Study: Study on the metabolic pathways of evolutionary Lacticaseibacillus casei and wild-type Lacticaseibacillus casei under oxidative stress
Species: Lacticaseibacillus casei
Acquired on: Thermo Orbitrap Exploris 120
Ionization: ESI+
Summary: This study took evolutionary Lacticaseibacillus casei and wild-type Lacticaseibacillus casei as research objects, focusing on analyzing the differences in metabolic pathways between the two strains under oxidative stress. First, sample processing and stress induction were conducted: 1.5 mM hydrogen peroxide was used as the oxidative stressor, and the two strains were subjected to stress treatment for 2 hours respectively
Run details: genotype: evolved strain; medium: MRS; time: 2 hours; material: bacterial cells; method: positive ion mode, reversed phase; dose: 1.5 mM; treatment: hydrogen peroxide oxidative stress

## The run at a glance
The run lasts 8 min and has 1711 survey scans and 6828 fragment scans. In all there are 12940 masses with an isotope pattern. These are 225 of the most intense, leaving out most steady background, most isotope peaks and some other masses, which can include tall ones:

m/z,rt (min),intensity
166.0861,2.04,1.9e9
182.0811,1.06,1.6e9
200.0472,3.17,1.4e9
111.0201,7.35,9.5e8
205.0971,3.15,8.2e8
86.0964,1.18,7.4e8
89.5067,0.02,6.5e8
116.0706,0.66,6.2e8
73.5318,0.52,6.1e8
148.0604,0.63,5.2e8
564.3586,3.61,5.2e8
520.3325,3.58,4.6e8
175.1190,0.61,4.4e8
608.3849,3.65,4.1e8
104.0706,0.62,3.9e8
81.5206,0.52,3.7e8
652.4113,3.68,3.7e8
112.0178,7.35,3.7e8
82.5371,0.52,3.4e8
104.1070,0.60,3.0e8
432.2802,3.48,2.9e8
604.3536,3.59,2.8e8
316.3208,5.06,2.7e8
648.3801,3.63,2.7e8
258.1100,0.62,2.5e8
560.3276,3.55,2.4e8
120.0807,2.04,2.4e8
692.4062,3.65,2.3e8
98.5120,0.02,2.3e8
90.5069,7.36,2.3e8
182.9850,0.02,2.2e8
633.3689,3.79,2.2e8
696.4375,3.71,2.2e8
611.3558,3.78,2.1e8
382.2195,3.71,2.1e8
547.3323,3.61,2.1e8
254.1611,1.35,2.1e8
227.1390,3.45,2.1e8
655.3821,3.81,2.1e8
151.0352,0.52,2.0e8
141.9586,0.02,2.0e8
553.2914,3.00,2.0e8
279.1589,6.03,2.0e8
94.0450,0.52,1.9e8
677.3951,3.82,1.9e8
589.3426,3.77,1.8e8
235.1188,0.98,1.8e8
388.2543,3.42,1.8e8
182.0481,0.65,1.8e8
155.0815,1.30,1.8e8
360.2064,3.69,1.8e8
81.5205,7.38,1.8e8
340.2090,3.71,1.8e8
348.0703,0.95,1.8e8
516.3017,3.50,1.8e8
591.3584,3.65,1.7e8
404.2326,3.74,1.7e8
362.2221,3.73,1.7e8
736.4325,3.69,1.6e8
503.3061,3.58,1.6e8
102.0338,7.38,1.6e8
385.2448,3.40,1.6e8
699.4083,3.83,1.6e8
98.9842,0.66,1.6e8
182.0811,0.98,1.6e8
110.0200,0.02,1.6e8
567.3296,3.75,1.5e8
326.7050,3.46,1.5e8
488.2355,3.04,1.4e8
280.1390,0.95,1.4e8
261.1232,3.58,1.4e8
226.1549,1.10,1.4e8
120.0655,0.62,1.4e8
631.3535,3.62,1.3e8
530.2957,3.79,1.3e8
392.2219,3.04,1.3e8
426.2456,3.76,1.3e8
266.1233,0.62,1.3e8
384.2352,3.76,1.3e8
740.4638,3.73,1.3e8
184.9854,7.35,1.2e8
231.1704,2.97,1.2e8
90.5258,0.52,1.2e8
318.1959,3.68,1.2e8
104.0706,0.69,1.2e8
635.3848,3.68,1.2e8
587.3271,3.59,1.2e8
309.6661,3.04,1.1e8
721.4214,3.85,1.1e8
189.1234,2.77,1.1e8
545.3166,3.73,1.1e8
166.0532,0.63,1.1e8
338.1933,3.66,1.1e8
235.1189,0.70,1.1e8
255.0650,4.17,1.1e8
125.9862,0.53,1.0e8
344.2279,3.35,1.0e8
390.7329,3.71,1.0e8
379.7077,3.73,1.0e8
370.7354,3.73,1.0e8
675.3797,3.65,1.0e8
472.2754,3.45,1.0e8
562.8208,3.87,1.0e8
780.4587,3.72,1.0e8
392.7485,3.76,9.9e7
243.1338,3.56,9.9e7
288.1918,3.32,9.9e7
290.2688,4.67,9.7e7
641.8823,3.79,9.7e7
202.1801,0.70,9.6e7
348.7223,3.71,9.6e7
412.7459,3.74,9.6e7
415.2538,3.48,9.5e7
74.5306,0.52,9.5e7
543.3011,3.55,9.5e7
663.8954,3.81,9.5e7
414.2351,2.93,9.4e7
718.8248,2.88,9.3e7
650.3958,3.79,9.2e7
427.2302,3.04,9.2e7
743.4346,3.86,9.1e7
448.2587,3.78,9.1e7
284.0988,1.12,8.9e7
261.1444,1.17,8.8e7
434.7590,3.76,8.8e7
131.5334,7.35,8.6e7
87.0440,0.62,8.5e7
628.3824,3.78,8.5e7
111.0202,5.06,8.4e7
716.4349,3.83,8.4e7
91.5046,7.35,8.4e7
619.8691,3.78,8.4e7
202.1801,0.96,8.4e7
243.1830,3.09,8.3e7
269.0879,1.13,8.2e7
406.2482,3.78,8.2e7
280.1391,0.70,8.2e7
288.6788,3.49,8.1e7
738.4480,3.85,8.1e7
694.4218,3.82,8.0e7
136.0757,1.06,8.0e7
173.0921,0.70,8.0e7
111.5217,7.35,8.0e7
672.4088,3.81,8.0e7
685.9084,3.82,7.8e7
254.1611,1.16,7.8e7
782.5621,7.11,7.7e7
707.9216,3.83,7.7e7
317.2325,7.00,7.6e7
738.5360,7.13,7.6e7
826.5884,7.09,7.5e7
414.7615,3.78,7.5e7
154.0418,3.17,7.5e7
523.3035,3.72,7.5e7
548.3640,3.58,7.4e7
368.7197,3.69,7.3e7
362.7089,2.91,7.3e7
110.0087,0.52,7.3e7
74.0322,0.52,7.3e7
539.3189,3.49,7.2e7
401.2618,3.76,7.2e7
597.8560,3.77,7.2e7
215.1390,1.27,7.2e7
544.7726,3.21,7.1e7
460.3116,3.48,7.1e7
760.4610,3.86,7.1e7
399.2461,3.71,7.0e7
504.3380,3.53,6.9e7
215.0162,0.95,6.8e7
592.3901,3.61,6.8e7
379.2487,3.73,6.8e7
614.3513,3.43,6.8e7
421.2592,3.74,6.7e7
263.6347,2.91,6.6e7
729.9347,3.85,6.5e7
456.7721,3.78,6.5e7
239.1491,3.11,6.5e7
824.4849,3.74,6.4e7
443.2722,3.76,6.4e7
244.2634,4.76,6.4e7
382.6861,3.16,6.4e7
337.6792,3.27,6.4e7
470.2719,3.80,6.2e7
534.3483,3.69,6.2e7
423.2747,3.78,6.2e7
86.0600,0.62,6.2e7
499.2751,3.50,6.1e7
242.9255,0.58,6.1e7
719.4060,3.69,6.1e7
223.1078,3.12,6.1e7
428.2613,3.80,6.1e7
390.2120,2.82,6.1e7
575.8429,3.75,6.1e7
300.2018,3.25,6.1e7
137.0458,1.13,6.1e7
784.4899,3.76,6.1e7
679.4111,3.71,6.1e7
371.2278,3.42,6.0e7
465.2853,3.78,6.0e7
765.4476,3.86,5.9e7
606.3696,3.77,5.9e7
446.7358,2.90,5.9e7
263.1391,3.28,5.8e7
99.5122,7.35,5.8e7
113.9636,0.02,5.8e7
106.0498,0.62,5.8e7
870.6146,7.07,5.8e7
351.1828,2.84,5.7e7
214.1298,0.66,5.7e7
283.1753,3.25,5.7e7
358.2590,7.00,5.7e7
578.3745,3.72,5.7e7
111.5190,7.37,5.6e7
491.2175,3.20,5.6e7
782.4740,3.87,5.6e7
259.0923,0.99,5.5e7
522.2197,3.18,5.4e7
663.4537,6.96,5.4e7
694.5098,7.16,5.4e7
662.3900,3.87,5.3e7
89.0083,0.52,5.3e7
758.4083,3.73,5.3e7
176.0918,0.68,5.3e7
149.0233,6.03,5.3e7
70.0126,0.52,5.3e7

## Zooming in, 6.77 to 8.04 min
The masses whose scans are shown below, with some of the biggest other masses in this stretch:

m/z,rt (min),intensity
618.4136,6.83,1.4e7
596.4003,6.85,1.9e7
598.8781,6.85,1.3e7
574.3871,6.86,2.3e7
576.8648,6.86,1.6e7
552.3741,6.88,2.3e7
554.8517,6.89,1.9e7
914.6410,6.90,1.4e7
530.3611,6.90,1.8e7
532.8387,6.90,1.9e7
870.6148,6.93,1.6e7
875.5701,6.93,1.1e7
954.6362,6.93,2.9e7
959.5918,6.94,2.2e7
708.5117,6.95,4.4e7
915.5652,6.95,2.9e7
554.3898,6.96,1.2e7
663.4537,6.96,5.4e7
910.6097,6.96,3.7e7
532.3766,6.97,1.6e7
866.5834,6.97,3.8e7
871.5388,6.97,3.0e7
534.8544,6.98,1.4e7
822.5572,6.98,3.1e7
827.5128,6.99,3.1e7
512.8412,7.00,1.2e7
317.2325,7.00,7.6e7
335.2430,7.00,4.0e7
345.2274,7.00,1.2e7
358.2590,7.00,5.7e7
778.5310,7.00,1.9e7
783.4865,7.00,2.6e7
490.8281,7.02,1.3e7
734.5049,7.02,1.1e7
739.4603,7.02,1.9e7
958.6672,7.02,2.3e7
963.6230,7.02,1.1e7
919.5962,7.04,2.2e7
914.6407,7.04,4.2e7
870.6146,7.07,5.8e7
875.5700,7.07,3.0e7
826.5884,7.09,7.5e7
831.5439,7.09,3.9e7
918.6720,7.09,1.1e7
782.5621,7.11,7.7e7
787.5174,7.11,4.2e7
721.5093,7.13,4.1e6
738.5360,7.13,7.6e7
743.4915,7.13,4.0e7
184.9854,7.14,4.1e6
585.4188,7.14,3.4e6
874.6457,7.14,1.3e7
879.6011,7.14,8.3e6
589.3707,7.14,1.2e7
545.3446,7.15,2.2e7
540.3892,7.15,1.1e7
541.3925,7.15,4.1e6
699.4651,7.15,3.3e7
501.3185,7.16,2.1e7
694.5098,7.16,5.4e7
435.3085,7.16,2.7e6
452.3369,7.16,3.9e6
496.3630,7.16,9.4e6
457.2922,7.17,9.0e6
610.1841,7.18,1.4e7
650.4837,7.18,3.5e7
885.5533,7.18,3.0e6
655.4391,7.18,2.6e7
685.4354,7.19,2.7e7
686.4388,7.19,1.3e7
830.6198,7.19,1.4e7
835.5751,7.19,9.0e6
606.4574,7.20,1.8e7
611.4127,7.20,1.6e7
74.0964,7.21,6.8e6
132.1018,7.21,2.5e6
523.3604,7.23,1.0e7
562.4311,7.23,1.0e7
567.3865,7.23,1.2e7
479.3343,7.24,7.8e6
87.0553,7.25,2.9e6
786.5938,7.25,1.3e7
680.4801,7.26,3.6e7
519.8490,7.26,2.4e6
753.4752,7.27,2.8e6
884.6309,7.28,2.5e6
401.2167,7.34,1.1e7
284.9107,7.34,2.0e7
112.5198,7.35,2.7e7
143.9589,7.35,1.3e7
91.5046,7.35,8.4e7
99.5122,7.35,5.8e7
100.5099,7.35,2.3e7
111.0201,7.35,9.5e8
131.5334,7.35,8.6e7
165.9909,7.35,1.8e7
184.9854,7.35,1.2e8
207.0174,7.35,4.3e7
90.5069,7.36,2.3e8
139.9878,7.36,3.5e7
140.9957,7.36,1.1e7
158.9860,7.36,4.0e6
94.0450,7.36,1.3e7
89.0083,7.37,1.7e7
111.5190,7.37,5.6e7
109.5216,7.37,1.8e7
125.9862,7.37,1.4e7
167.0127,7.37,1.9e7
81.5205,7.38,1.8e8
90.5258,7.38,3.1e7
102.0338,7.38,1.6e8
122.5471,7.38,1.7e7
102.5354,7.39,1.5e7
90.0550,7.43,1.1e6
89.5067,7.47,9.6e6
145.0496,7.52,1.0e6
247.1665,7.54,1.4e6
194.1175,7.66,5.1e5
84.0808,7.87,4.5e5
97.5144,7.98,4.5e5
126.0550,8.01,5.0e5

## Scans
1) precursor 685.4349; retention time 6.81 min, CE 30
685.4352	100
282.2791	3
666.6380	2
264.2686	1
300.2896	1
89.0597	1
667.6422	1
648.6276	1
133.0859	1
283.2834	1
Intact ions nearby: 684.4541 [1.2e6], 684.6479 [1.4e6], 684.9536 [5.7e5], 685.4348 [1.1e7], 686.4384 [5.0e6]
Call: The ion is C42H63NaO4P+. Another ion of the same compound would help confirm this.

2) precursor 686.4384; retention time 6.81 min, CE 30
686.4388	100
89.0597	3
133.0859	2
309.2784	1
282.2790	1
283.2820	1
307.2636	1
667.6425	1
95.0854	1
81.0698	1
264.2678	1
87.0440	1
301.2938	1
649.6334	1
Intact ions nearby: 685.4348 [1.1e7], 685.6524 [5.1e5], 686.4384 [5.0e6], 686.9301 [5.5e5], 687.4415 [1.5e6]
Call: Low-mass fragments fit 133.0859 C6H13O3+, 95.0854 C7H11+, 89.0597 C4H9O2+, 87.0440 C4H7O2+, 81.0698 C6H9+. Often a marker: 133.0859 (polyethylene glycol unit), 89.0597 (polyethylene glycol unit); isomers are possible.

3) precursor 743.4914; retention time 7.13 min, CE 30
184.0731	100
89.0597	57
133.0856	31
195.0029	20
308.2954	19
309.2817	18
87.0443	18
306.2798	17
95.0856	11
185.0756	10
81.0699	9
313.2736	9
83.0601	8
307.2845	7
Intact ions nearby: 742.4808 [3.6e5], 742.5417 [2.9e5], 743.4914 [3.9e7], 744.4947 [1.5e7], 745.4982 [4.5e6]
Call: Low-mass fragments fit 133.0856 C6H13O3+, 95.0856 C7H11+, 89.0597 C4H9O2+, 87.0443 C4H7O2+, 83.0601 C4H7N2+, 81.0699 C6H9+. Often a marker: 133.0856 (polyethylene glycol unit), 89.0597 (polyethylene glycol unit); isomers are possible.

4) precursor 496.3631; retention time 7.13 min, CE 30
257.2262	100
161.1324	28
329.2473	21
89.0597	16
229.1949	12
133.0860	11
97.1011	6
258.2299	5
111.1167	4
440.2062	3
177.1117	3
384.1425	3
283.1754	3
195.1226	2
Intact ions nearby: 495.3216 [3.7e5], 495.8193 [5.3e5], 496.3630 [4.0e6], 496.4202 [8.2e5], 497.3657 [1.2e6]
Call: Likely formula C28H46O6 ([M+NH4]+, ion C28H50NO6+). Confidence 0.95.
Annotated peaks:
m/z 97.1011 C7H13+
m/z 161.1324 C12H17+
m/z 229.1949 C17H25+
m/z 257.2262 C19H29+
Ranked candidates for C28H46O6 [M+NH4]+:
CC(C)C1=CC2=CCC3C(C)(C(=O)OCCOCCOCCOCCO)CCCC3(C)C2CC1 (in silico) (7%)
C=CC1(C)CCC2C(=CCC3C(C)(C(=O)OCCOCCOCCOCCO)CCCC23C)C1 (in silico) (6%)
other (87%)

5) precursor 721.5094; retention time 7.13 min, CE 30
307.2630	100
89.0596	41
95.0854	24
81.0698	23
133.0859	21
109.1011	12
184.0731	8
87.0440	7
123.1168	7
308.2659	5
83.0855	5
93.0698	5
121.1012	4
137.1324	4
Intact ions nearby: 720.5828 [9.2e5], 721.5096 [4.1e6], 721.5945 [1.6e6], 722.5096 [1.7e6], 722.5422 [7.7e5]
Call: [M+H]+ of C38H72O12; probably CCCCCC=CCC=CCCCCCCCC(=O)OCCOCCOCCOCCOCCOCCOCCOCCOCCOCCO or a near isomer. Confidence 0.74.
Annotated peaks:
m/z 81.0698 C6H9+
m/z 83.0855 C6H11+
m/z 87.0440 C4H7O2+
m/z 89.0596 C4H9O2+
m/z 93.0698 C7H9+
m/z 95.0854 C7H11+
m/z 109.1011 C8H13+
m/z 121.1012 C9H13+
m/z 123.1168 C9H15+
m/z 133.0859 C6H13O3+
m/z 137.1324 C10H17+
m/z 307.2630 C20H35O2+

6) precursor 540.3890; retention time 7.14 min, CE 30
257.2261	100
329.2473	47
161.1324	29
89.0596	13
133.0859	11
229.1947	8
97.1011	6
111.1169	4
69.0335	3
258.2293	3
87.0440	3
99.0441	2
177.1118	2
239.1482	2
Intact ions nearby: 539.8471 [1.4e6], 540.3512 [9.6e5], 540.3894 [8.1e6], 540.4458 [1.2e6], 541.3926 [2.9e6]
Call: Likely CC(C)C1=CC2=CCC3C(C)(C(=O)OCCOCCOCCOCCOCCO)CCCC3(C)C2CC1 (C30H50O7, [M+NH4]+). Confidence 0.70. Class: Prenol lipids.
Annotated peaks:
m/z 97.1011 C7H13+
m/z 161.1324 C12H17+
m/z 229.1947 C17H25+
m/z 257.2261 C19H29+ from *C1(C)CCCC2(C)C3CCC(C(C)C)=CC3=CCC12
Ranked candidates for C30H50O7 [M+NH4]+:
CC(C)C1=CC2=CCC3C(C)(C(=O)OCCOCCOCCOCCOCCO)CCCC3(C)C2CC1 (70%)
other (30%)

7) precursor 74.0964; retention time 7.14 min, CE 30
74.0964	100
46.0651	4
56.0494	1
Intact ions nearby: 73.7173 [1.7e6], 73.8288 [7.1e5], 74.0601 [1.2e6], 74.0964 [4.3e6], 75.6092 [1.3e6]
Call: The ion is C4H12N+. Confidence 1.00.
Annotated peaks:
m/z 46.0651 C2H8N+ (C2H4 lost)
m/z 74.0964 C4H12N+ (precursor)

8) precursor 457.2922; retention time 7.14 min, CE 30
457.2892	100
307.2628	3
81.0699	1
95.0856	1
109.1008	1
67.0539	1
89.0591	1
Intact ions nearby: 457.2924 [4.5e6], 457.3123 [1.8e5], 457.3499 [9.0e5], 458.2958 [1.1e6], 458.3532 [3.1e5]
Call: Ranked ion formulas (unconfirmed): C26H42NaO5+ 0.23. Low-mass fragments fit 109.1008 C8H13+, 95.0856 C7H11+, 81.0699 C6H9+, 67.0539 C5H7+.

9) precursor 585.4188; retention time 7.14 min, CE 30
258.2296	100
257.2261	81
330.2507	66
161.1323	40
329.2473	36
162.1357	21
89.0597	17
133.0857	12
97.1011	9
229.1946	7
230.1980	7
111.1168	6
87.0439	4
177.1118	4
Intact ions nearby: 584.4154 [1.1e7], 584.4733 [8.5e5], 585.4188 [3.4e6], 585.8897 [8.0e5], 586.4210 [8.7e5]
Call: Tentative composition C32H58NO8+. What was isolated is the M+1 isotope of that ion.

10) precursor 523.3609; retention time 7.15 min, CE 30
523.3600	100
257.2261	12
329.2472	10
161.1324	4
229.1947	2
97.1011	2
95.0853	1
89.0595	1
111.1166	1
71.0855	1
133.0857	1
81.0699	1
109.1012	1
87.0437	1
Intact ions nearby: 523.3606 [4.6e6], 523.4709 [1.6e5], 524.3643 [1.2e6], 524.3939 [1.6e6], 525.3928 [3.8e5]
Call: Likely formula C28H52O7 ([M+Na]+, ion C28H52NaO7+). Another ion of the same compound would help confirm this. Confidence 0.90.
Annotated peaks:
m/z 71.0855 C5H11+
m/z 81.0699 C6H9+
m/z 87.0437 C4H7O2+
m/z 95.0853 C7H11+
m/z 97.1011 C7H13+
m/z 109.1012 C8H13+
m/z 111.1166 C8H15+
m/z 161.1324 C12H17+
m/z 229.1947 C17H25+
m/z 257.2261 C19H29+
m/z 523.3600 C28H52NaO7+ (precursor)

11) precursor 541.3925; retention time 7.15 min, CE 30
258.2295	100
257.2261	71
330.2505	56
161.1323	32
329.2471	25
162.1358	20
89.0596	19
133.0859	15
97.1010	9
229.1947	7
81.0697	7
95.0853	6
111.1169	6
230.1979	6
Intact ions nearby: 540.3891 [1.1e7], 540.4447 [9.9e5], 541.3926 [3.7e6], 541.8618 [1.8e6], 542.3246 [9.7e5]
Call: The ion is C30H54NO7+. What was isolated is the M+1 isotope of that ion.

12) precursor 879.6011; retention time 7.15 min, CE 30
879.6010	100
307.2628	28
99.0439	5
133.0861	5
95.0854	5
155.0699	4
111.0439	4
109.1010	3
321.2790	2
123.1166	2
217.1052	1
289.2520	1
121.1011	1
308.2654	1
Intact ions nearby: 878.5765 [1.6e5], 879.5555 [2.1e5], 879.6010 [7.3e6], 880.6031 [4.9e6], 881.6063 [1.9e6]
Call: Low-mass fragments fit 155.0699 C8H11O3+, 133.0861 C6H13O3+, 123.1166 C9H15+, 111.0439 C6H7O2+, 109.1010 C8H13+, 99.0439 C5H7O2+, 95.0854 C7H11+. Often a marker: 133.0861 (polyethylene glycol unit); isomers are possible.

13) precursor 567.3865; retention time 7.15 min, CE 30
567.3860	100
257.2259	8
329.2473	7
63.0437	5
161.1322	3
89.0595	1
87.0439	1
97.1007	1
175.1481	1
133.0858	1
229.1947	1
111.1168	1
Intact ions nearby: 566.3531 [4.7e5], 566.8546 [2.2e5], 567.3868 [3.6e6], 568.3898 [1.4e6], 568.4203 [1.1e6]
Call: [M+Na]+ of C30H56O8; a weak lead is CCCCCC=CCC=CCCCCCCCC(=O)OCCOCCOCCOCCOCCOCCO or something close to it. Confidence 0.59. Class: Fatty Acyls. Another ion of the same compound would help confirm this.
Annotated peaks:
m/z 63.0437 C2H7O2+
m/z 87.0439 C4H7O2+
m/z 97.1007 C7H13+
m/z 111.1168 C8H15+
m/z 161.1322 C12H17+
m/z 175.1481 C13H19+
m/z 229.1947 C17H25+
m/z 257.2259 C19H29+
m/z 567.3860 C30H56NaO8+ (precursor)

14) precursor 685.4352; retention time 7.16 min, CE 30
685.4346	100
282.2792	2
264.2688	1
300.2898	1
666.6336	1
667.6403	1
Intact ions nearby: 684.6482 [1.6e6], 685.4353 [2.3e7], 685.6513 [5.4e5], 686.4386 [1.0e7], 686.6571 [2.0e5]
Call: The ion is C42H63NaO4P+. Another ion of the same compound would help confirm this.

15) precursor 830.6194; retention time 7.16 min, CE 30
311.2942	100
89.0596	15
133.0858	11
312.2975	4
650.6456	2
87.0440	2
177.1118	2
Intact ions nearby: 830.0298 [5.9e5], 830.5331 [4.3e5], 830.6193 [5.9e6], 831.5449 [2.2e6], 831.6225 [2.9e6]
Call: [M+NH4]+ of C42H84O14; probably CCCCCCCCCCCCCCCCCC(=O)OCCOCCOCCOCCOCCOCCOCCOCCOCCOCCOCCOCCO or a near isomer. Confidence 0.73.
Annotated peaks:
m/z 89.0596 C4H9O2+
m/z 133.0858 C6H13O3+
m/z 311.2942 C20H39O2+

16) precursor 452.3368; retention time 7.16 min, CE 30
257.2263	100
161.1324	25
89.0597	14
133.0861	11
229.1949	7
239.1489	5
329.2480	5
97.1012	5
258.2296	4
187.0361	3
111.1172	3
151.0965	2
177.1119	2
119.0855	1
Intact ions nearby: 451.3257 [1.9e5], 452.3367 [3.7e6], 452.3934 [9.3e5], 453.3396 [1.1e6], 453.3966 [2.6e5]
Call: Likely formula C26H42O5 ([M+NH4]+, ion C26H46NO5+). Confidence 0.98.
Annotated peaks:
m/z 97.1012 C7H13+
m/z 161.1324 C12H17+
m/z 229.1949 C17H25+
m/z 257.2263 C19H29+ (C7H17NO5 lost)
Ranked candidates for C26H42O5 [M+NH4]+:
CC(C)C1=CC2=C(CC1)C1(C)CCCC(C)(C(=O)OCCOCCOCCO)C1CC2 (39%)
C=CC1(C)CCC2C(=CCC3C(C)(C(=O)OCCOCCOCCO)CCCC23C)C1 (17%)
other (44%)

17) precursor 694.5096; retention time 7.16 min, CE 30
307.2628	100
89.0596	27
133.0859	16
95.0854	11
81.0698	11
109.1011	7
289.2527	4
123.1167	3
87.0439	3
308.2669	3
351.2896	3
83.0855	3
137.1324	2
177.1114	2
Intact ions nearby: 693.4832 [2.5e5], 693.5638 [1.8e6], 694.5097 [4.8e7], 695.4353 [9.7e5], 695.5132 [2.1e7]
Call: Likely formula C36H68O11 ([M+NH4]+, ion C36H72NO11+). Confidence 0.93.
Annotated peaks:
m/z 81.0698 C6H9+
m/z 89.0596 C4H9O2+
m/z 95.0854 C7H11+
m/z 109.1011 C8H13+
m/z 133.0859 C6H13O3+
m/z 289.2527 C20H33O+
m/z 307.2628 C20H35O2+
Ranked candidates for C36H68O11 [M+NH4]+:
CCCCCC=CCC=CCCCCCCCC(=O)OCCOCCOCCOCCOCCOCCOCCOCCOCCO (in silico) (22%)
other (78%)

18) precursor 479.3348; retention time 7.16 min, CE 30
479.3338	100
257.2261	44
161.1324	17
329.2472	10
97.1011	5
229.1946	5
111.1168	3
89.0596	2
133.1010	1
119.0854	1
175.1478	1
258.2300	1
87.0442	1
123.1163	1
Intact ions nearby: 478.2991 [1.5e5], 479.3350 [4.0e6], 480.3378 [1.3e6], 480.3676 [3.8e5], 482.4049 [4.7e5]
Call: Likely formula C26H48O6 ([M+Na]+, ion C26H48NaO6+). Another ion of the same compound would help confirm this. Confidence 0.86.
Annotated peaks:
m/z 97.1011 C7H13+
m/z 111.1168 C8H15+
m/z 161.1324 C12H17+
m/z 229.1946 C17H25+
m/z 257.2261 C19H29+
m/z 479.3338 C26H48NaO6+ (precursor)

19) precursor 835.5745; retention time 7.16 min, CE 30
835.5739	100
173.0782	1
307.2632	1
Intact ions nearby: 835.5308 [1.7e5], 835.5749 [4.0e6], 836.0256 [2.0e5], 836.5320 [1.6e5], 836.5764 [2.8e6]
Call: Elutes with scan 15, and together they fit one molecule, C42H84O14, as [M+NH4]+ there and [M+Na]+ here. [M+Na]+ of C42H84O14; a weak lead is CCCCCCCCCCCCCCCCCC(=O)OCCOCCOCCOCCOCCOCCOCCOCCOCCOCCOCCOCCO or something close to it. Confidence 0.68. Class: Fatty Acyls. Another ion of the same compound would help confirm this.
Annotated peaks:
m/z 173.0782 C6H14NaO4+
m/z 307.2632 C20H35O2+
m/z 835.5739 C42H84NaO14+ (precursor)

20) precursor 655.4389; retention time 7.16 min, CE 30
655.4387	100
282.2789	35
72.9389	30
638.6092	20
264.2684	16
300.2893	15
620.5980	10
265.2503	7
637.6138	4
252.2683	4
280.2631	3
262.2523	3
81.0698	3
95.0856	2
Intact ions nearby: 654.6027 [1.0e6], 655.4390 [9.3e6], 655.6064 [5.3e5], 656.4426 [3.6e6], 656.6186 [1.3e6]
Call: The ion is C34H64NaO10+. Another ion of the same compound would help confirm this. Some main peaks are unassigned, so the spectrum may be mixed.

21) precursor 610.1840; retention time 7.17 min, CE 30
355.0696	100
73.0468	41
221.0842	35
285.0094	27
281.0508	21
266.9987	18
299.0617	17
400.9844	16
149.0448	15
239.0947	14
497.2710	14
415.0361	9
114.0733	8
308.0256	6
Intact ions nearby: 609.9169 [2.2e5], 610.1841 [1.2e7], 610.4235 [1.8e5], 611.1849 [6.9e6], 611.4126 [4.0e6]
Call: Low-mass fragments fit 149.0448 C5H9O5+.

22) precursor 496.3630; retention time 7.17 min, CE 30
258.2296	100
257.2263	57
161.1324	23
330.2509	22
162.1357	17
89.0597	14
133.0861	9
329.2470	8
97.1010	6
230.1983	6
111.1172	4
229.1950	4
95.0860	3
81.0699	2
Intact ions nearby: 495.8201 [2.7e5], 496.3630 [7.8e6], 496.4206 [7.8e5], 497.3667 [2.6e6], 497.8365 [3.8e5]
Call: Likely formula C28H46O6 ([M+NH4]+, ion C28H50NO6+). Some main peaks are unassigned, so the spectrum may be mixed.

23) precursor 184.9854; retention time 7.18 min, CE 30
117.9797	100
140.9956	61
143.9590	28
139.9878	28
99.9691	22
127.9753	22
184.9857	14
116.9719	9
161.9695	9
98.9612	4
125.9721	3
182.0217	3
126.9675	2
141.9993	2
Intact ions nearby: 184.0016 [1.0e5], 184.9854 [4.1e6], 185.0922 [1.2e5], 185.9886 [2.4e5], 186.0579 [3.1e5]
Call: Reads as inorganic or metal-containing ion. Confidence 0.80.

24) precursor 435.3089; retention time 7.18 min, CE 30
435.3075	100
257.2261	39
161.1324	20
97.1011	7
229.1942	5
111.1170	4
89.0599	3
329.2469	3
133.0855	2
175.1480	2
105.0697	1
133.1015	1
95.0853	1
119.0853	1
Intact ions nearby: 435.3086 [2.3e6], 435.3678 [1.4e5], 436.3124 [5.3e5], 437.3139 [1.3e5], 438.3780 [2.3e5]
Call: Low-mass fragments fit 161.1324 C12H17+, 133.0855 C6H13O3+, 111.1170 C8H15+, 97.1011 C7H13+, 89.0599 C4H9O2+.

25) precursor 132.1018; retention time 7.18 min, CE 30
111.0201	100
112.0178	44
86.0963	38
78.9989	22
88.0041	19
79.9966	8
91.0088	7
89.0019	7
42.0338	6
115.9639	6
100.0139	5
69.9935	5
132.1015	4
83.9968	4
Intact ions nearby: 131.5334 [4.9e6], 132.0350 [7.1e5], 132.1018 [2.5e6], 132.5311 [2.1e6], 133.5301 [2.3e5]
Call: The ion is C6H14NO2+. Some main peaks are unassigned, so the spectrum may be mixed. The spectrum may be mixed.

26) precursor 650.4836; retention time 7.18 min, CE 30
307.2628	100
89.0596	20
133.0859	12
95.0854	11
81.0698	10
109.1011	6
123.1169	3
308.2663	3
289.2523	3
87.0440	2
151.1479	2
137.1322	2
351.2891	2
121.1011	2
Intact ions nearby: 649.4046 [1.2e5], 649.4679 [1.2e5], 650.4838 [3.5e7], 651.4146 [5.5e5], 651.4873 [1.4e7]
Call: Likely formula C34H64O10 ([M+NH4]+, ion C34H68NO10+). Confidence 0.94. Class: Fatty Acyls.
Annotated peaks:
m/z 81.0698 C6H9+
m/z 95.0854 C7H11+
m/z 109.1011 C8H13+
m/z 307.2628 C20H35O2+
Ranked candidates for C34H64O10 [M+NH4]+:
CCCCCC=CCC=CCCCCCCCC(=O)OCCOCCOCCOCCOCCOCCOCCOCCO (in silico) (19%)
other (81%)

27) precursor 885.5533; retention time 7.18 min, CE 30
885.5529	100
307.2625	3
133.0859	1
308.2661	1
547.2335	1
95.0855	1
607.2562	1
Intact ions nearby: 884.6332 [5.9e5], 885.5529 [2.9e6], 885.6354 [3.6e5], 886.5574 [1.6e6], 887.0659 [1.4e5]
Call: Low-mass fragments fit 133.0859 C6H13O3+, 95.0855 C7H11+. Often a marker: 133.0859 (polyethylene glycol unit); isomers are possible.

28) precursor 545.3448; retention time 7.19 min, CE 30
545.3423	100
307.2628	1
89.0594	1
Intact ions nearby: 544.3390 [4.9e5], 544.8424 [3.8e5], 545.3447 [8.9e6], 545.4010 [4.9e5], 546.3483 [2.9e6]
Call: Elutes with scan 6, and together they fit one molecule, C30H50O7, as [M+NH4]+ there and [M+Na]+ here. [M+Na]+ of C30H50O7; best candidate, uncertain: CC(C)C1=CC2=CCC3C(C)(C(=O)OCCOCCOCCOCCOCCO)CCCC3(C)C2CC1. Another ion of the same compound would help confirm this. Confidence 0.64.
Annotated peaks:
m/z 307.2628 C20H35O2+
m/z 545.3423 C30H50NaO7+ (precursor)

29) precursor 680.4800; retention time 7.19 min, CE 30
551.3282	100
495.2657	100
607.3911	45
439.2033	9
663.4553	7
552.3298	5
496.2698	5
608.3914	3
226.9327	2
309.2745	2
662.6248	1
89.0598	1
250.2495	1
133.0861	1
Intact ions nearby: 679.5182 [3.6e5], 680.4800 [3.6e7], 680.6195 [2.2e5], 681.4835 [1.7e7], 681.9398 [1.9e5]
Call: [M+NH4]+ of C42H63O4P; best candidate, uncertain: Tris(2,4-di-tert-butylphenyl)phosphate, CC(C)(C)c1ccc(OP(=O)(Oc2ccc(C(C)(C)C)cc2C(C)(C)C)Oc2ccc(C(C)(C)C)cc2C(C)(C)C)c(C(C)(C)C)c1. Confidence 0.63.
Annotated peaks:
m/z 439.2033 C26H32O4P+
m/z 495.2657 C30H40O4P+ (C12H27N lost)
m/z 551.3282 C34H48O4P+ (C8H19N lost)
m/z 607.3911 C38H56O4P+ (C4H11N lost)
m/z 663.4553 C42H64O4P+ (NH3 lost)
Ranked candidates for C42H63O4P [M+NH4]+:
Tris(2,4-di-tert-butylphenyl)phosphate, CC(C)(C)c1ccc(OP(=O)(Oc2ccc(C(C)(C)C)cc2C(C)(C)C)Oc2ccc(C(C)(C)C)cc2C(C)(C)C)c(C(C)(C)C)c1 (63%)
other (37%)

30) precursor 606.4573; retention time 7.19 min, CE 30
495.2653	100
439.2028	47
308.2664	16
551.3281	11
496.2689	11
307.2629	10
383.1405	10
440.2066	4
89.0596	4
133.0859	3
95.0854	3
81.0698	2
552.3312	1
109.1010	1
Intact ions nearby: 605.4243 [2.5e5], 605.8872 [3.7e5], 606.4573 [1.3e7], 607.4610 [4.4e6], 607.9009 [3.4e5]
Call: The ion is C32H64NO9+. This scan alone may not settle the call. Some main peaks are unassigned, so the spectrum may be mixed.

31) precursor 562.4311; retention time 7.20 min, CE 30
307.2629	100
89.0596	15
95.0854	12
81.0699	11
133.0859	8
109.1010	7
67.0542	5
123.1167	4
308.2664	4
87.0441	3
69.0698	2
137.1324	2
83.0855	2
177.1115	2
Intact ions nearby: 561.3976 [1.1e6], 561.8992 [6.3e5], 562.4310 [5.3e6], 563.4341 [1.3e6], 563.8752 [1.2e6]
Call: Elutes with scan 13, and together they fit one molecule, C30H56O8, as [M+Na]+ there and [M+NH4]+ here. [M+NH4]+ of C30H56O8; a weak lead is CCCCCC=CCC=CCCCCCCCC(=O)OCCOCCOCCOCCOCCOCCO or something close to it. Confidence 0.64. Class: Fatty Acyls.
Annotated peaks:
m/z 67.0542 C5H7+
m/z 81.0699 C6H9+
m/z 95.0854 C7H11+
m/z 109.1010 C8H13+
m/z 123.1167 C9H15+
m/z 307.2629 C20H35O2+

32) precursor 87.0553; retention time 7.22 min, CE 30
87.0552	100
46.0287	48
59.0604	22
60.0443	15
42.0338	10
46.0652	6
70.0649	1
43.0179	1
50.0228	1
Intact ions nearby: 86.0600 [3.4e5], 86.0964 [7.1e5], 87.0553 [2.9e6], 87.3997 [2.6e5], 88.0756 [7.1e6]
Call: The ion is C3H7N2O+. Confidence 1.00.
Annotated peaks:
m/z 42.0338 C2H4N+ (CH3NO lost)
m/z 46.0287 CH4NO+ (C2H3N lost)
m/z 59.0604 C2H7N2+ (CO lost)
m/z 60.0443 C2H6NO+ (HCN lost)
m/z 87.0552 C3H7N2O+ (precursor)

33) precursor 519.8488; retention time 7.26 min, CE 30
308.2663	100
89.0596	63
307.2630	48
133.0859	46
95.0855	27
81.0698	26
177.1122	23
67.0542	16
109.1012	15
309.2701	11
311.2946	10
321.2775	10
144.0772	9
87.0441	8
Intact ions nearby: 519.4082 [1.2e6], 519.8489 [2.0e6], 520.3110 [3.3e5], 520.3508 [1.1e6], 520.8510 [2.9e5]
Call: Low-mass fragments fit 133.0859 C6H13O3+, 109.1012 C8H13+, 95.0855 C7H11+, 89.0596 C4H9O2+, 87.0441 C4H7O2+, 81.0698 C6H9+, 67.0542 C5H7+. Often a marker: 133.0859 (polyethylene glycol unit), 89.0596 (polyethylene glycol unit); isomers are possible. The spectrum may be mixed.

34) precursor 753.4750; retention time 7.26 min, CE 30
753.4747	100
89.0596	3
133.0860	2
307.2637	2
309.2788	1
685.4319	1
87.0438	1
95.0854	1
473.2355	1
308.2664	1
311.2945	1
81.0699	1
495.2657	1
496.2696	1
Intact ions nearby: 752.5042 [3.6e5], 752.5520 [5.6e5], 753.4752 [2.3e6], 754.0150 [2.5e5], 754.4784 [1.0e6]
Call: Low-mass fragments fit 133.0860 C6H13O3+, 95.0854 C7H11+, 89.0596 C4H9O2+, 87.0438 C4H7O2+, 81.0699 C6H9+. Often a marker: 133.0860 (polyethylene glycol unit), 89.0596 (polyethylene glycol unit); isomers are possible.

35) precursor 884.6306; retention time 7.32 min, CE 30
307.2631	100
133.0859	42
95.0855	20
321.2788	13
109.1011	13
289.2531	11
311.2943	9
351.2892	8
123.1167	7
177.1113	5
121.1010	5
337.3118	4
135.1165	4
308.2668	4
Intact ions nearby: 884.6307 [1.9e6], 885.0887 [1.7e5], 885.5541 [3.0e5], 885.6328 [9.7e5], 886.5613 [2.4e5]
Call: Low-mass fragments fit 133.0859 C6H13O3+, 123.1167 C9H15+, 121.1010 C9H13+, 109.1011 C8H13+, 95.0855 C7H11+. Often a marker: 133.0859 (polyethylene glycol unit); isomers are possible.

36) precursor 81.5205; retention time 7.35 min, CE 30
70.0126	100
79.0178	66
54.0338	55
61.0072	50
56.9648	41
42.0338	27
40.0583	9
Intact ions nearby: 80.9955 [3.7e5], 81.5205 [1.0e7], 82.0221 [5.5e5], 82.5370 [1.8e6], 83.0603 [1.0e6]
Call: No confident match or formula.

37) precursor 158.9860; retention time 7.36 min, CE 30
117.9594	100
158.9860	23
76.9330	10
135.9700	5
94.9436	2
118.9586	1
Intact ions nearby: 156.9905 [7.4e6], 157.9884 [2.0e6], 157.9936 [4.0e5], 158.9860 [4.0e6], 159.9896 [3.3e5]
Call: Reads as inorganic or metal-containing ion. Confidence 0.80.

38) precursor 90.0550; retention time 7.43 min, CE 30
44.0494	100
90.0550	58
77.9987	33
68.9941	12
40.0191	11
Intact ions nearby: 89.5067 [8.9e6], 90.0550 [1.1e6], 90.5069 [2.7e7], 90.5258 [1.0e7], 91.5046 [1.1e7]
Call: Likely formula C3H7NO2 ([M+H]+, ion C3H8NO2+). This scan alone may not settle the call. Confidence 0.71. The spectrum may be mixed.
Annotated peaks:
m/z 40.0191 C2H2N+
m/z 44.0494 C2H6N+ (CH2O2 lost)
m/z 90.0550 C3H8NO2+ (precursor)
Ranked candidates for C3H7NO2 [M+H]+:
Alanine, CC(N)C(=O)O (25%)
other (75%)

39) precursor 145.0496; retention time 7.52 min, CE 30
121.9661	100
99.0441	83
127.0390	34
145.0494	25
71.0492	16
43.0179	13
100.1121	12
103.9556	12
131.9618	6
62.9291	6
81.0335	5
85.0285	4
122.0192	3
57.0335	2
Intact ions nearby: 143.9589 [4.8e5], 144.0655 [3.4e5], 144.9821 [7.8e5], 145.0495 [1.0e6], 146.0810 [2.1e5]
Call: The ion is C6H9O4+. Confidence 0.99.
Annotated peaks:
m/z 43.0179 C2H3O+ (C4H6O3 lost)
m/z 71.0492 C4H7O+ (C2H2O3 lost)
m/z 81.0335 C5H5O+ (CH2O2 + H2O lost)
m/z 85.0285 C4H5O2+ (C2H4O2 lost)
m/z 99.0441 C5H7O2+ (CH2O2 lost)
m/z 127.0390 C6H7O3+ (H2O lost)
m/z 145.0494 C6H9O4+ (precursor)

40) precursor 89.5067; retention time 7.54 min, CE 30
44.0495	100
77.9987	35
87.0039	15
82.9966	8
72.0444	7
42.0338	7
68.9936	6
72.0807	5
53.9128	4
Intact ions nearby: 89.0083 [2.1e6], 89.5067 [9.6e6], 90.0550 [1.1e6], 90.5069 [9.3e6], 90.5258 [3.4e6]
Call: No annotation.

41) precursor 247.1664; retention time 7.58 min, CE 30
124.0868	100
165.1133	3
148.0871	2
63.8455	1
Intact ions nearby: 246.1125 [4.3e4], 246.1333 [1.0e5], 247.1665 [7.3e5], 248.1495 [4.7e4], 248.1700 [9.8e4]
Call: The ion is C12H19N6+. Confidence 0.98.
Annotated peaks:
m/z 124.0868 C6H10N3+ (C6H9N3 lost)

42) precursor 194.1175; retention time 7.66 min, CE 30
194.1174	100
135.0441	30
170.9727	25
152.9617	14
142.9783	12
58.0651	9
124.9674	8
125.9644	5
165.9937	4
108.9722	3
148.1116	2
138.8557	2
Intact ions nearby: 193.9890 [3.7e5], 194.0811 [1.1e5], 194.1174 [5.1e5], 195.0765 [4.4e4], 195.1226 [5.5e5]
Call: Precursor loses C3H9N to 135.0441. Low-mass fragments fit 148.1116 C10H14N+, 58.0651 C3H8N+. The spectrum may be mixed.

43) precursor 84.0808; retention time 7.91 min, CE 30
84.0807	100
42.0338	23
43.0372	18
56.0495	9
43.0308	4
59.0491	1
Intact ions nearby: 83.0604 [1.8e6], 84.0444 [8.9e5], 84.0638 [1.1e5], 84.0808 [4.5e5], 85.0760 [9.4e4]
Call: The ion is C5H10N+. Confidence 0.99.
Annotated peaks:
m/z 42.0338 C2H4N+ (C3H6 lost)
m/z 56.0495 C3H6N+ (C2H4 lost)
m/z 84.0807 C5H10N+ (precursor)
Ranked candidates:
Pentanenitrile, CCCCC#N as [M+H]+ (13%)
piperidin-4-ol, OC1CCNCC1 as [M+H-H2O]+ (3%)
other (84%)

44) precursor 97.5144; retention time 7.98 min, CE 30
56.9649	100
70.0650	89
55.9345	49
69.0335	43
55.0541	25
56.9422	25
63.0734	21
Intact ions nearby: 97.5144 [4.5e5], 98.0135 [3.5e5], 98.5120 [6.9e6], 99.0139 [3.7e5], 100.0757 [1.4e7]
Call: No annotation. The spectrum may be mixed.

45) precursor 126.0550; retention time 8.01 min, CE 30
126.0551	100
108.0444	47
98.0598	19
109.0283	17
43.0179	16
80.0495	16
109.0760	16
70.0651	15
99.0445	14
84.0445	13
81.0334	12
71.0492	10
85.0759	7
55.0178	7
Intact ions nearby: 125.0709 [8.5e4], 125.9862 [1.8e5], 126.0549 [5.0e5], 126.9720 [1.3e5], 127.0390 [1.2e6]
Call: Likely formula C6H7NO2 ([M+H]+, ion C6H8NO2+). Confidence 0.77.
Annotated peaks:
m/z 43.0179 C2H3O+ (C4H5NO lost)
m/z 55.0178 C3H3O+ (C3H5NO lost)
m/z 70.0651 C4H8N+ (C2O2 lost)
m/z 71.0492 C4H7O+ (C2HNO lost)
m/z 80.0495 C5H6N+ (CH2O2 lost)
m/z 81.0334 C5H5O+ (CH3NO lost)
m/z 84.0445 C4H6NO+ (C2H2O lost)
m/z 98.0598 C5H8NO+ (CO lost)
m/z 99.0445 C5H7O2+ (HCN lost)
m/z 108.0444 C6H6NO+ (H2O lost)
m/z 109.0283 C6H5O2+ (NH3 lost)
m/z 126.0551 C6H8NO2+ (precursor)
Ranked candidates for C6H7NO2 [M+H]+:
4-Aminocatechol, Nc1ccc(O)c(O)c1 (6%)
CC(=O)CCC(=O)C#N (in silico) (4%)
other (90%)

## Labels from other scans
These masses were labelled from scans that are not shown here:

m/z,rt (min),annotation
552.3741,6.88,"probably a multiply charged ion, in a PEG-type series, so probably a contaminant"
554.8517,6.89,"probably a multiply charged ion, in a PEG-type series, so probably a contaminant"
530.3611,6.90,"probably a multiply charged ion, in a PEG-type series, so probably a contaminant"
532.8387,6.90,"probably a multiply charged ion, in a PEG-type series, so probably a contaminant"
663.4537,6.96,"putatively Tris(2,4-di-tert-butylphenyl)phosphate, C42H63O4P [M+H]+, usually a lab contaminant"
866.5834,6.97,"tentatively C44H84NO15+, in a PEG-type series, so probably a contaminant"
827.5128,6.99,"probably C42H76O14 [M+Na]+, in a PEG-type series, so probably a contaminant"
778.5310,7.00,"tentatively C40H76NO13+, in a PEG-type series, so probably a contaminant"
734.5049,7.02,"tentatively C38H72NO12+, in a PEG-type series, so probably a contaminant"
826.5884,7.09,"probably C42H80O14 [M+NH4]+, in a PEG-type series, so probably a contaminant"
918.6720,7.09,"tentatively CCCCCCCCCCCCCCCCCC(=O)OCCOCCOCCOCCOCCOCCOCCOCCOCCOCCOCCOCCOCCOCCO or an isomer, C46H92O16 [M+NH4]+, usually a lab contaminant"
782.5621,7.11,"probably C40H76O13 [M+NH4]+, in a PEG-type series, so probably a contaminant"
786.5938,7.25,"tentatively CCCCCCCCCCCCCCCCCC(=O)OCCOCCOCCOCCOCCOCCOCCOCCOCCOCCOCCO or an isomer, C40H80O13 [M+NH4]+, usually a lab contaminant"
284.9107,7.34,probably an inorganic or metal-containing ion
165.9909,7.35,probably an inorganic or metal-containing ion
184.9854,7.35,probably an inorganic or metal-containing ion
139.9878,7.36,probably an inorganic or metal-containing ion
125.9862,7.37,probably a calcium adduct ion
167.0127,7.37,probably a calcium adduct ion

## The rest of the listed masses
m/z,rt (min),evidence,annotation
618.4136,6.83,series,"probably an ethoxylated polymer, in a series 44.026 Da apart in neutral mass"
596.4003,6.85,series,"probably an ethoxylated polymer, in a series 44.026 Da apart in neutral mass"
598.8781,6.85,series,"probably an ethoxylated polymer, in a series 44.026 Da apart in neutral mass"
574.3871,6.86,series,"probably an ethoxylated polymer, in a series 44.026 Da apart in neutral mass"
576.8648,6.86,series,"probably an ethoxylated polymer, in a series 44.026 Da apart in neutral mass"
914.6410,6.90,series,"probably an ethoxylated polymer, in a series 44.026 Da apart in neutral mass"
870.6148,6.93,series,"probably an ethoxylated polymer, in a series 44.026 Da apart in neutral mass"
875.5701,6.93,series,"probably an ethoxylated polymer, in a series 44.026 Da apart in neutral mass"
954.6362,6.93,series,"probably an ethoxylated polymer, in a series 44.026 Da apart in neutral mass"
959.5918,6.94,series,"probably an ethoxylated polymer, in a series 44.026 Da apart in neutral mass"
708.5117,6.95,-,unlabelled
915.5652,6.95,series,"probably an ethoxylated polymer, in a series 44.026 Da apart in neutral mass"
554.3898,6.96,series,"probably an ethoxylated polymer, in a series 44.026 Da apart in neutral mass"
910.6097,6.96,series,"probably an ethoxylated polymer, in a series 44.026 Da apart in neutral mass"
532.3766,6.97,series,"probably an ethoxylated polymer, in a series 44.026 Da apart in neutral mass"
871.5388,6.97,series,"probably an ethoxylated polymer, in a series 44.026 Da apart in neutral mass"
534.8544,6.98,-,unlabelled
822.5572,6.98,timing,"probably [M+NH4]+ of the molecule that gives 827.5128 (C42H76O14), in a PEG-type series, so probably a contaminant"
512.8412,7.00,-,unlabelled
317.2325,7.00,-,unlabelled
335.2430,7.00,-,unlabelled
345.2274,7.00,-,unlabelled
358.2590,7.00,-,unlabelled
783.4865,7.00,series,"probably an ethoxylated polymer, in a series 44.026 Da apart in neutral mass"
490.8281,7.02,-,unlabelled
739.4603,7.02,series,"probably an ethoxylated polymer, in a series 44.026 Da apart in neutral mass"
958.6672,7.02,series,"probably an ethoxylated polymer, in a series 44.026 Da apart in neutral mass"
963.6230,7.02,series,"probably an ethoxylated polymer, in a series 44.026 Da apart in neutral mass"
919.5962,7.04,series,"probably an ethoxylated polymer, in a series 44.026 Da apart in neutral mass"
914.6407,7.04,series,"probably an ethoxylated polymer, in a series 44.026 Da apart in neutral mass"
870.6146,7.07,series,"probably an ethoxylated polymer, in a series 44.026 Da apart in neutral mass"
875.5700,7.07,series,"probably an ethoxylated polymer, in a series 44.026 Da apart in neutral mass"
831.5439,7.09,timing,"probably [M+Na]+ of the molecule that gives 826.5884 (C42H80O14), in a PEG-type series, so probably a contaminant"
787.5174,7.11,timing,"probably [M+Na]+ of the molecule that gives 782.5621 (C40H76O13), in a PEG-type series, so probably a contaminant"
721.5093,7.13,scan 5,"likely CCCCCC=CCC=CCCCCCCCC(=O)OCCOCCOCCOCCOCCOCCOCCOCCOCCOCCO or an isomer, C38H72O12 [M+H]+, usually a lab contaminant"
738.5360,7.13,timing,"probably [M+NH4]+ of the molecule that gives 721.5093 (C38H72O12), usually a lab contaminant"
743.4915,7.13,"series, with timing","probably [M+Na]+ of the molecule that gives 721.5093 (C38H72O12), usually a lab contaminant"
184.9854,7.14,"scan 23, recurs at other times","probably an inorganic or metal-containing ion (perhaps background, or a peak's tail)"
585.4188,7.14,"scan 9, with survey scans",probably an isotope peak of 584.4152
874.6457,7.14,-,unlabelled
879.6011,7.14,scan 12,unlabelled
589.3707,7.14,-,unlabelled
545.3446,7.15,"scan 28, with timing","probably [M+Na]+ of the molecule that gives 540.3892 (C30H50O7), usually a lab contaminant"
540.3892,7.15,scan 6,"likely CC(C)C1=CC2=CCC3C(C)(C(=O)OCCOCCOCCOCCOCCO)CCCC3(C)C2CC1, C30H50O7 [M+NH4]+, usually a lab contaminant"
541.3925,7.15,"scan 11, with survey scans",probably an isotope peak of 540.3892
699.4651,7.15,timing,"probably [M+Na]+ of the molecule that gives 694.5098 (C36H68O11), in a PEG-type series, so probably a contaminant"
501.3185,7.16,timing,probably [M+Na]+ of the molecule that gives 496.3630 (C28H46O6)
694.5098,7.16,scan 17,"probably C36H68O11 [M+NH4]+, in a PEG-type series, so probably a contaminant"
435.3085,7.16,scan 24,unlabelled
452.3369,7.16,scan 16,probably C26H42O5 [M+NH4]+
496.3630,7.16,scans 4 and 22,probably C28H46O6 [M+NH4]+
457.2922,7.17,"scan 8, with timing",probably [M+Na]+ of the molecule that gives 452.3369 (C26H42O5)
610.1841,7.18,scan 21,unlabelled
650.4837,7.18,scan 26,"probably C34H64O10 [M+NH4]+, in a PEG-type series, so probably a contaminant"
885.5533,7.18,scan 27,unlabelled
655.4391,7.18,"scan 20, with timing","probably [M+Na]+ of the molecule that gives 650.4837 (C34H64O10), in a PEG-type series, so probably a contaminant"
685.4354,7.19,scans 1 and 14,probably C42H63NaO4P+
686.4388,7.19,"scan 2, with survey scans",probably an isotope peak of 685.4354
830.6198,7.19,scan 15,"likely CCCCCCCCCCCCCCCCCC(=O)OCCOCCOCCOCCOCCOCCOCCOCCOCCOCCOCCOCCO or an isomer, C42H84O14 [M+NH4]+, usually a lab contaminant"
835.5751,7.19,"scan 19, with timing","probably [M+Na]+ of the molecule that gives 830.6198 (C42H84O14), usually a lab contaminant"
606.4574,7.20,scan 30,"probably C32H64NO9+ (the spectrum may be mixed), in a PEG-type series, so probably a contaminant"
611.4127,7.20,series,"probably an ethoxylated polymer, in a series 44.026 Da apart in neutral mass"
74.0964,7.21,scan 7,C4H12N+
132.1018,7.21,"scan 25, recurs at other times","probably C6H14NO2+ (the spectrum may be mixed) (perhaps background, or a peak's tail)"
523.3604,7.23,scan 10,"probably C28H52O7 [M+Na]+, in a PEG-type series, so probably a contaminant"
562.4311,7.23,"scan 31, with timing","probably [M+NH4]+ of the molecule that gives 567.3865 (tentatively CCCCCC=CCC=CCCCCCCCC(=O)OCCOCCOCCOCCOCCOCCO or an isomer), usually a lab contaminant"
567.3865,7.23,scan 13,"tentatively CCCCCC=CCC=CCCCCCCCC(=O)OCCOCCOCCOCCOCCOCCO or an isomer, C30H56O8 [M+Na]+, usually a lab contaminant"
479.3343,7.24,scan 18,"probably C26H48O6 [M+Na]+, in a PEG-type series, so probably a contaminant"
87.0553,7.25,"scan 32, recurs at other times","C3H7N2O+ (perhaps background, or a peak's tail)"
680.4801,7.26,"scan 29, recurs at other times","tentatively Tris(2,4-di-tert-butylphenyl)phosphate, C42H63O4P [M+NH4]+, usually a lab contaminant (perhaps background, or a peak's tail)"
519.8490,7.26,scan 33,unlabelled
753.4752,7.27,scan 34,unlabelled
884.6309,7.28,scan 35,unlabelled
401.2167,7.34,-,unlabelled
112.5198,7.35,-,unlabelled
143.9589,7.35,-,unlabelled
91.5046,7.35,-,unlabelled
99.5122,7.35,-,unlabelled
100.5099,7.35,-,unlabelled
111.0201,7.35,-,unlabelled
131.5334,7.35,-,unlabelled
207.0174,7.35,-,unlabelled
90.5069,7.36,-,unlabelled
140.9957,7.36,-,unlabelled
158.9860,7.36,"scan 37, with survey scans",probably an isotope peak of 156.9905
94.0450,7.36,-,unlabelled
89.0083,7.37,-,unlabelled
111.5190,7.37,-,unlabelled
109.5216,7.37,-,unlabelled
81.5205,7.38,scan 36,unlabelled
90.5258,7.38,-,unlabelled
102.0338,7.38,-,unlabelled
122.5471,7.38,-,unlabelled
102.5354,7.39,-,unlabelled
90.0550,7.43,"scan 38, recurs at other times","probably C3H7NO2 [M+H]+ (the spectrum may be mixed) (perhaps background, or a peak's tail)"
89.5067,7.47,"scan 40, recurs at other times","unlabelled (perhaps background, or a peak's tail)"
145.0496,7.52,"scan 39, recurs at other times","C6H9O4+ (perhaps background, or a peak's tail)"
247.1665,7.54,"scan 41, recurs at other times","C12H19N6+ (perhaps background, or a peak's tail)"
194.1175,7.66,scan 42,unlabelled
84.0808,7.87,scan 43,C5H10N+
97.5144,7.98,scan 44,unlabelled
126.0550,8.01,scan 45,probably C6H7NO2 [M+H]+

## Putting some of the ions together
- At 6.99 min, 2 masses probably come from one molecule, C42H76O14, in a PEG-type series, so probably a contaminant: 827.5128 [M+Na]+ and 822.5572 [M+NH4]+.
- At 7.09 min, 2 masses probably come from one molecule, C42H80O14, in a PEG-type series, so probably a contaminant: 826.5884 [M+NH4]+ and 831.5439 [M+Na]+.
- At 7.11 min, 2 masses probably come from one molecule, C40H76O13, in a PEG-type series, so probably a contaminant: 782.5621 [M+NH4]+ and 787.5174 [M+Na]+.
- At 7.13 min, 3 masses probably come from one molecule, likely CCCCCC=CCC=CCCCCCCCC(=O)OCCOCCOCCOCCOCCOCCOCCOCCOCCOCCO or an isomer (C38H72O12), usually a lab contaminant: 721.5093 [M+H]+, 743.4915 [M+Na]+ and 738.5360 [M+NH4]+.
- At 7.15 min, 2 masses probably come from one molecule, likely CC(C)C1=CC2=CCC3C(C)(C(=O)OCCOCCOCCOCCOCCO)CCCC3(C)C2CC1 (C30H50O7), usually a lab contaminant: 540.3892 [M+NH4]+ and 545.3446 [M+Na]+.
- At 7.16 min, 2 masses probably come from one molecule, C36H68O11, in a PEG-type series, so probably a contaminant: 694.5098 [M+NH4]+ and 699.4651 [M+Na]+.
- At 7.16 min, 2 masses probably come from one molecule, C28H46O6: 496.3630 [M+NH4]+ and 501.3185 [M+Na]+.
- At 7.16 min, 2 masses probably come from one molecule, C26H42O5: 452.3369 [M+NH4]+ and 457.2922 [M+Na]+.
- At 7.18 min, 2 masses probably come from one molecule, C34H64O10, in a PEG-type series, so probably a contaminant: 650.4837 [M+NH4]+ and 655.4391 [M+Na]+.
- At 7.19 min, 2 masses probably come from one molecule, likely CCCCCCCCCCCCCCCCCC(=O)OCCOCCOCCOCCOCCOCCOCCOCCOCCOCCOCCOCCO or an isomer (C42H84O14), usually a lab contaminant: 830.6198 [M+NH4]+ and 835.5751 [M+Na]+.
- At 7.23 min, 2 masses probably come from one molecule, tentatively CCCCCC=CCC=CCCCCCCCC(=O)OCCOCCOCCOCCOCCOCCO or an isomer (C30H56O8), usually a lab contaminant: 567.3865 [M+Na]+ and 562.4311 [M+NH4]+.